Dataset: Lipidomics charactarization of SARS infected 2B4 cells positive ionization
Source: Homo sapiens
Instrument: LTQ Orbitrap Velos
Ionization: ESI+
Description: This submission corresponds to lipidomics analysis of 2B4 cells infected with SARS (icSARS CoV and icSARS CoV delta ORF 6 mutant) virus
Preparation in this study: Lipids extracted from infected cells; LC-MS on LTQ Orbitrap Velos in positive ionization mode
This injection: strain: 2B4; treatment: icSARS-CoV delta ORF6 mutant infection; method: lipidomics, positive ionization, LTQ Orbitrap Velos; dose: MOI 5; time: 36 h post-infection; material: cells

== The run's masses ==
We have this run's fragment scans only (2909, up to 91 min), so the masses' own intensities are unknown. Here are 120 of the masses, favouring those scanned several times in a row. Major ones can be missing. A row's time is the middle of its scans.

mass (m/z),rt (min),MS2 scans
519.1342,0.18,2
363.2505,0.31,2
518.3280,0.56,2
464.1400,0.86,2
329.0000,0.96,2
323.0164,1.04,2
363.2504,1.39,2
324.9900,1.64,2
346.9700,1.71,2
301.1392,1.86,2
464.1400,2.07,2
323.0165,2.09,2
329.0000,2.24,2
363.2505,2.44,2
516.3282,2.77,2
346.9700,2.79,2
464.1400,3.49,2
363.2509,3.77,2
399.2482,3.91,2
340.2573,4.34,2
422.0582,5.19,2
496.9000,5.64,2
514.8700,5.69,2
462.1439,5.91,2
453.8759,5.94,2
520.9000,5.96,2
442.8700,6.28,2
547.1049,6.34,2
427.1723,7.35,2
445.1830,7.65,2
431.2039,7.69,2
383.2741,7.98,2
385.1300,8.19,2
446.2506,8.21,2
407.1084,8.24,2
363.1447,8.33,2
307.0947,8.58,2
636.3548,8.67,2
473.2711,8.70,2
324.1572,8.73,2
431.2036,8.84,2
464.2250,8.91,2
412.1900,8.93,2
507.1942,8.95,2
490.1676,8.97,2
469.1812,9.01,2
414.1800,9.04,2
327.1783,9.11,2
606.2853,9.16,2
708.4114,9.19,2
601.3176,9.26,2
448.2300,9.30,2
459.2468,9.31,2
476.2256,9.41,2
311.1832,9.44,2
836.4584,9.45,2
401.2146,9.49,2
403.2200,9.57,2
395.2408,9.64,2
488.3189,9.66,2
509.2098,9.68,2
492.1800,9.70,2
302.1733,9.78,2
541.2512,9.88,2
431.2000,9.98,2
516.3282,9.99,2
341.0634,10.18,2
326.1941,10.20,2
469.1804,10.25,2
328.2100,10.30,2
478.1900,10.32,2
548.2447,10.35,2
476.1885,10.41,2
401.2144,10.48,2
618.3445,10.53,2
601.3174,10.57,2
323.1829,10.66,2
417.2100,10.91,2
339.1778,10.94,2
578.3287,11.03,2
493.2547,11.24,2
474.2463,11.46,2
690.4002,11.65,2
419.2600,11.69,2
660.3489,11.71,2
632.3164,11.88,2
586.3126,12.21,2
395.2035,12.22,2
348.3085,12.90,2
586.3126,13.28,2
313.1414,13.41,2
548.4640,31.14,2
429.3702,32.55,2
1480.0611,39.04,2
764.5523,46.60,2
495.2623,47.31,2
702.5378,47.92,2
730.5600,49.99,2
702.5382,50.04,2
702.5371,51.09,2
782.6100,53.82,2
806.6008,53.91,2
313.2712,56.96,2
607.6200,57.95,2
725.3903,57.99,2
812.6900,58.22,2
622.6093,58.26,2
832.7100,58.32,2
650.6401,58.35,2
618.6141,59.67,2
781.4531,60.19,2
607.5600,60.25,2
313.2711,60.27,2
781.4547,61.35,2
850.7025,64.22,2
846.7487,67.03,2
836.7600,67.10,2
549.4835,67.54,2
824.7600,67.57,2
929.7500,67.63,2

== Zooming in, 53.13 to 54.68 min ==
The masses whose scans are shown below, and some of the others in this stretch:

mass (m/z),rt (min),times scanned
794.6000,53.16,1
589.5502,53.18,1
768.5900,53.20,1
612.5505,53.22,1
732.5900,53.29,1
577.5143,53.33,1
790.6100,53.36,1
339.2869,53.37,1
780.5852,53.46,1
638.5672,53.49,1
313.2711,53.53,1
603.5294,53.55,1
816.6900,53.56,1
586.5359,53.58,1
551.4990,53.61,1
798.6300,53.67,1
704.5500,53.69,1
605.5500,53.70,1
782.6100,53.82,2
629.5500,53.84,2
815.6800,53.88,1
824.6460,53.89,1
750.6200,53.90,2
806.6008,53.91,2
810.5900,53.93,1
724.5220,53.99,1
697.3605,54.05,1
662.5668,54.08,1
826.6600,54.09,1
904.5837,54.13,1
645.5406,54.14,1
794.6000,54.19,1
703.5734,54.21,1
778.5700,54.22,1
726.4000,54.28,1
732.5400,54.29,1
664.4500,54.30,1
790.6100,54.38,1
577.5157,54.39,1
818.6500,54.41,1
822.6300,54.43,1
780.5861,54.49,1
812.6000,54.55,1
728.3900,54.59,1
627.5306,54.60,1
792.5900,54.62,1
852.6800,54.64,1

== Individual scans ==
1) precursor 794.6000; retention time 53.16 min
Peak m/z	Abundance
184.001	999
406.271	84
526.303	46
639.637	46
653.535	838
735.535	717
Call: Likely formula C46H84NO7P ([M+H]+, ion C46H85NO7P+). A better scan would help confirm this. Estimated probability 0.73.
Fragment ions:
- m/z 735.535 C43H76O7P+ (C3H9N lost)
- m/z 639.637 C45H83O+ (CH2NO6P lost)

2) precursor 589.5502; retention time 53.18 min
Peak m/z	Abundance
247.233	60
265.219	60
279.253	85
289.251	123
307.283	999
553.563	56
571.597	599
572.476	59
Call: Tentative composition C39H73O3+. A better scan would help confirm this. Much of the strong signal is not assigned to this ion.

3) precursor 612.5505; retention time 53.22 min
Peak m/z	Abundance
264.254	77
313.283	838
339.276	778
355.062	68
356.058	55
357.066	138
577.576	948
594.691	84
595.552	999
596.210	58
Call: Tentative composition C37H74NO5+. A better scan would help confirm this.

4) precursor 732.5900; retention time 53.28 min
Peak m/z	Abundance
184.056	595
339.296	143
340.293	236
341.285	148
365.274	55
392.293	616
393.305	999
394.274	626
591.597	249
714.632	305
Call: Tentative composition C41H83NO7P+. A better scan would help confirm this.

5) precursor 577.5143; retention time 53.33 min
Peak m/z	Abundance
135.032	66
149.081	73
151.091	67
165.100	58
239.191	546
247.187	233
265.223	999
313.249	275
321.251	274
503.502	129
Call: Tentative composition C37H69O4+.

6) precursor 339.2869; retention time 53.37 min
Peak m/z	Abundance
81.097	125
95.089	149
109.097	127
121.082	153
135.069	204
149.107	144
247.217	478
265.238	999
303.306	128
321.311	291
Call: Tentative composition C21H39O3+. A better scan would help confirm this. Much of the strong signal is not assigned to this ion.

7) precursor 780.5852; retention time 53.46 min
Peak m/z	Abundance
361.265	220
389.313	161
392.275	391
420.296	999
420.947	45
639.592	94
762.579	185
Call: Tentative composition C45H83NO7P+.

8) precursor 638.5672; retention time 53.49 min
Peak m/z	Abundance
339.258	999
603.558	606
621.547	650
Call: Tentative composition C39H76NO5+. Estimated probability 0.54.
Fragment ions:
- m/z 621.547 C39H73O5+ (NH3 lost)

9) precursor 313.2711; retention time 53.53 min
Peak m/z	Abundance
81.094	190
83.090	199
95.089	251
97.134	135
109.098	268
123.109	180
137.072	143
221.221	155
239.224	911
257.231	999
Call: Composition C19H37O3+; not identified further. A better scan would help confirm this. Much of the strong signal is not assigned to this ion.

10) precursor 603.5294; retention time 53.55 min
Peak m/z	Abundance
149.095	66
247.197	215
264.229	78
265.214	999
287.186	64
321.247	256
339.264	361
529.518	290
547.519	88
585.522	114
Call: Tentative composition C39H71O4+. A better scan would help confirm this.

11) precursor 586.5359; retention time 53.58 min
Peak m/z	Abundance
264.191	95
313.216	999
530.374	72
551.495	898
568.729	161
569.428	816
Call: Tentative composition C35H72NO5+.

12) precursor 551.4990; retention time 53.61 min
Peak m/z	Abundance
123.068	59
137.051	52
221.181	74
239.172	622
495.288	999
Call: Composition C35H67O4+; not identified further. A better scan would help confirm this.

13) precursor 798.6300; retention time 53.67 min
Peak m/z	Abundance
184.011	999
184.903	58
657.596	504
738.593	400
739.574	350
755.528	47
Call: Tentative composition C46H89NO7P+. Estimated probability 0.72. Likely class: Glycerophospholipids. A better scan would help confirm this.

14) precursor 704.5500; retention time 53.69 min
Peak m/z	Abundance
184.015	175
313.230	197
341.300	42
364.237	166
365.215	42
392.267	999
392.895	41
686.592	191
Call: A weak lead: PE O-34:1, C39H78NO7P, [M+H]+. A better scan would help confirm this. Estimated probability 0.60.
Fragment ions:
- m/z 341.300 C21H41O3+
- m/z 184.015 C7H7NO3P+

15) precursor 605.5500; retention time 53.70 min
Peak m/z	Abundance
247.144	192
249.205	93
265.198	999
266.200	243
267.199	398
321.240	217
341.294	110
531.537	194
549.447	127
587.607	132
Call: Composition C39H73O4+; not identified further. A better scan would help confirm this.

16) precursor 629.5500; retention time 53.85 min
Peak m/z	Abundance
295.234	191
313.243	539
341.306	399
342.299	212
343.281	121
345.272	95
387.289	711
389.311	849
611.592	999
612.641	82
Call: Composition C41H73O4+; not identified further. A better scan would help confirm this. Much of the strong signal is not assigned to this ion.

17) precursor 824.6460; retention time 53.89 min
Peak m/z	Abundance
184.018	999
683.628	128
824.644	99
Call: Tentative composition C48H91NO7P+. A better scan would help confirm this.

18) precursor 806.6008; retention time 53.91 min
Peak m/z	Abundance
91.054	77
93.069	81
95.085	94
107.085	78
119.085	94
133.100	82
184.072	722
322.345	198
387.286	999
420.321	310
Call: Composition C47H85NO7P+; not identified further. Estimated probability 0.99.
Fragment ions:
- m/z 387.286 C25H39O3+
- m/z 322.345 C22H44N+
- m/z 184.072 C5H15NO4P+
- m/z 133.100 C10H13+
- m/z 119.085 C9H11+
- m/z 107.085 C8H11+
- m/z 95.085 C7H11+
- m/z 93.069 C7H9+
- m/z 91.054 C7H7+

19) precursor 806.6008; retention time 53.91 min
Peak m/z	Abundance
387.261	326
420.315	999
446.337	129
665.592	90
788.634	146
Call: Composition C47H85NO7P+; not identified further. A better scan would help confirm this. Estimated probability 0.97.
Fragment ions:
- m/z 665.592 C42H82O3P+ (C5H3NO4 lost)
- m/z 446.337 C24H49NO4P+
- m/z 387.261 C21H40O4P+

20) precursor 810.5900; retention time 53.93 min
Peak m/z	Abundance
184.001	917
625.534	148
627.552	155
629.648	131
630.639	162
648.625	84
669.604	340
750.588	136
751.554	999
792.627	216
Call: Tentative composition C46H85NO8P+. A better scan would help confirm this. Estimated probability 0.54.
Fragment ions:
- m/z 751.554 C44H80O7P+ (C2H5NO lost)
- m/z 648.625 C42H82NO3+ (C4H3O5P lost)

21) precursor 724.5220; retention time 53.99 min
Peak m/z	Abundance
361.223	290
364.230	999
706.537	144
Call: Tentative composition C41H75NO7P+. A better scan would help confirm this.

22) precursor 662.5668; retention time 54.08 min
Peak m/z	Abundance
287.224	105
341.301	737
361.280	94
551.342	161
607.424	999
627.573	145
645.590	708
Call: Tentative composition C41H76NO5+. Much of the strong signal is not assigned to this ion.

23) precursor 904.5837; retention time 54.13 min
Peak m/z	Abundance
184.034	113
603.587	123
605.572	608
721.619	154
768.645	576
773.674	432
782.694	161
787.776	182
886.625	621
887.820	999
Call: Tentative composition C47H87NO13P+. Much of the strong signal is not assigned to this ion.

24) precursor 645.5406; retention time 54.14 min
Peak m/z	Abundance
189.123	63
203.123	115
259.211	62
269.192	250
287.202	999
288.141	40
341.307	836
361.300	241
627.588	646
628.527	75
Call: Tentative composition C41H73O5+.
Fragment ions:
- m/z 341.307 C21H41O3+
- m/z 287.202 C19H27O2+

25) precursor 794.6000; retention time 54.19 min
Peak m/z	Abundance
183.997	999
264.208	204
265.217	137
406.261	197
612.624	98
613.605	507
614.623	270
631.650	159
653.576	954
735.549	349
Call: Tentative composition C46H85NO7P+. A better scan would help confirm this. Estimated probability 0.71.
Fragment ions:
- m/z 614.623 C42H80NO+ (C4H5O6P lost)
- m/z 265.217 C17H29O2+
- m/z 183.997 C3H7NO6P+

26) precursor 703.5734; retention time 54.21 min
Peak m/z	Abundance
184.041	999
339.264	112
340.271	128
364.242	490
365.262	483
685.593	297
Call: Tentative formulas, best first: C39H80N2O6P+ 0.09.

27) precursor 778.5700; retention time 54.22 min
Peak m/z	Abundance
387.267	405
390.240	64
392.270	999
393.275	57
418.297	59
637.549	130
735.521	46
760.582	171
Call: Likely the lipid PE O-40:6 (C45H80NO7P, [M+H]+). A better scan would help confirm this. Estimated probability 0.72.
Fragment ions:
- m/z 735.521 C43H76O7P+ (C2H5N lost)

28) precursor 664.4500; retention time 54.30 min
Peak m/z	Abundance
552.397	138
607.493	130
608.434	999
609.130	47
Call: [M+H]+ of C42H63O4P; best candidate, uncertain: Tris(2,4-di-tert-butylphenyl)phosphate, CC(C)(C)c1ccc(OP(=O)(Oc2ccc(C(C)(C)C)cc2C(C)(C)C)Oc2ccc(C(C)(C)C)cc2C(C)(C)C)c(C(C)(C)C)c1. What was isolated is the M+1 isotope of that ion. Estimated probability 0.64.

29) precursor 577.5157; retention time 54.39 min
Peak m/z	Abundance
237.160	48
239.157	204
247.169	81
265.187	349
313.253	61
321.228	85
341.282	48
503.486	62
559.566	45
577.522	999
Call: Tentative composition C37H69O4+. A better scan would help confirm this.

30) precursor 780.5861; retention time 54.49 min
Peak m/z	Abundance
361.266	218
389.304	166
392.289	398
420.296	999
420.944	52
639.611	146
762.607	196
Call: Composition C45H83NO7P+; not identified further. A better scan would help confirm this.

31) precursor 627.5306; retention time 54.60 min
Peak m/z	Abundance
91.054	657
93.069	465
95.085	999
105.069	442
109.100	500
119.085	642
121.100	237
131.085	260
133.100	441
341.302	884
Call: Likely formula C41H72O5 ([M+H-H2O]+, ion C41H71O4+). Estimated probability 0.93.
Fragment ions:
- m/z 341.302 C21H41O3+
- m/z 133.100 C10H13+
- m/z 131.085 C10H11+
- m/z 121.100 C9H13+
- m/z 119.085 C9H11+
- m/z 109.100 C8H13+
- m/z 105.069 C8H9+
- m/z 95.085 C7H11+
- m/z 93.069 C7H9+
- m/z 91.054 C7H7+

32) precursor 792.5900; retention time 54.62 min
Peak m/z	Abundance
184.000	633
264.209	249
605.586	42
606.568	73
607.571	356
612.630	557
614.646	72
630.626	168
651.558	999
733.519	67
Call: Tentative composition C46H83NO7P+. A better scan would help confirm this. Estimated probability 0.72.
Fragment ions:
- m/z 733.519 C43H74O7P+ (C3H9N lost)
- m/z 607.571 C43H75O+ (C3H8NO6P lost)
- m/z 605.586 C40H77O3+ (C6H6NO4P lost)

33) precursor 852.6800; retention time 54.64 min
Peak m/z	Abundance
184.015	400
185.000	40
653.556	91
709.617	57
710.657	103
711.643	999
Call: Tentative composition C50H95NO7P+. A better scan would help confirm this.

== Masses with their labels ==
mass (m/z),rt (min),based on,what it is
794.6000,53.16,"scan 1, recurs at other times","probably C46H84NO7P [M+H]+ (perhaps background, or a peak's tail)"
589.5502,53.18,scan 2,tentatively C39H73O3+ (the spectrum may be mixed)
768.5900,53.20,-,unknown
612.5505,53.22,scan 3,tentatively C37H74NO5+
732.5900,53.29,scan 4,tentatively C41H83NO7P+
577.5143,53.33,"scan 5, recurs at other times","tentatively C37H69O4+ (perhaps background, or a peak's tail)"
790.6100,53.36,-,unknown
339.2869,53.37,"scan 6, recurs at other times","tentatively C21H39O3+ (the spectrum may be mixed) (perhaps background, or a peak's tail)"
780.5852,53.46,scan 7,tentatively C45H83NO7P+
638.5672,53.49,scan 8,tentatively C39H76NO5+
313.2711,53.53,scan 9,probably C19H37O3+ (the spectrum may be mixed)
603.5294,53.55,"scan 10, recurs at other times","tentatively C39H71O4+ (perhaps background, or a peak's tail)"
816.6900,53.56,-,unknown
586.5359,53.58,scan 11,tentatively C35H72NO5+
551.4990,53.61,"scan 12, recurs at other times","probably C35H67O4+ (perhaps background, or a peak's tail)"
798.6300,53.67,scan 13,tentatively C46H89NO7P+
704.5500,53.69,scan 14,"tentatively PE O-34:1, C39H78NO7P [M+H]+"
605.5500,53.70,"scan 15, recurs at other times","probably C39H73O4+ (perhaps background, or a peak's tail)"
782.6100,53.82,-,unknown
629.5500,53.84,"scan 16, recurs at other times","probably C41H73O4+ (the spectrum may be mixed) (perhaps background, or a peak's tail)"
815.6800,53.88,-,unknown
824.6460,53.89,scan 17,tentatively C48H91NO7P+
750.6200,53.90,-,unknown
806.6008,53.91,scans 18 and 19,C47H85NO7P+
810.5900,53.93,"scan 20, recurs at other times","tentatively C46H85NO8P+ (perhaps background, or a peak's tail)"
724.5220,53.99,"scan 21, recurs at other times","tentatively C41H75NO7P+ (perhaps background, or a peak's tail)"
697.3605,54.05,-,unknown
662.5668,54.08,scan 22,tentatively C41H76NO5+ (the spectrum may be mixed)
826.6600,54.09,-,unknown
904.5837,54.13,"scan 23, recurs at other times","tentatively C47H87NO13P+ (the spectrum may be mixed) (perhaps background, or a peak's tail)"
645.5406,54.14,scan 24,tentatively C41H73O5+
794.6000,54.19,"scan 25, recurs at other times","tentatively C46H85NO7P+ (perhaps background, or a peak's tail)"
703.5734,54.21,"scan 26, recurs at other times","unknown (perhaps background, or a peak's tail)"
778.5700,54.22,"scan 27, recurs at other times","likely PE O-40:6, C45H80NO7P [M+H]+ (perhaps background, or a peak's tail)"
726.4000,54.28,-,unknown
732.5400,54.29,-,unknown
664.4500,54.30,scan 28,perhaps an isotope peak of C42H64O4P+
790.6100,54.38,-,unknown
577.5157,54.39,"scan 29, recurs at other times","tentatively C37H69O4+ (perhaps background, or a peak's tail)"
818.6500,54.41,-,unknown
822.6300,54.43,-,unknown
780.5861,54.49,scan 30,probably C45H83NO7P+
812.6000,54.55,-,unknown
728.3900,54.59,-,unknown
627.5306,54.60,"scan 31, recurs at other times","probably C41H72O5 [M+H-H2O]+ (perhaps background, or a peak's tail)"
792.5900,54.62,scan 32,tentatively C46H83NO7P+
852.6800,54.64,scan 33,tentatively C50H95NO7P+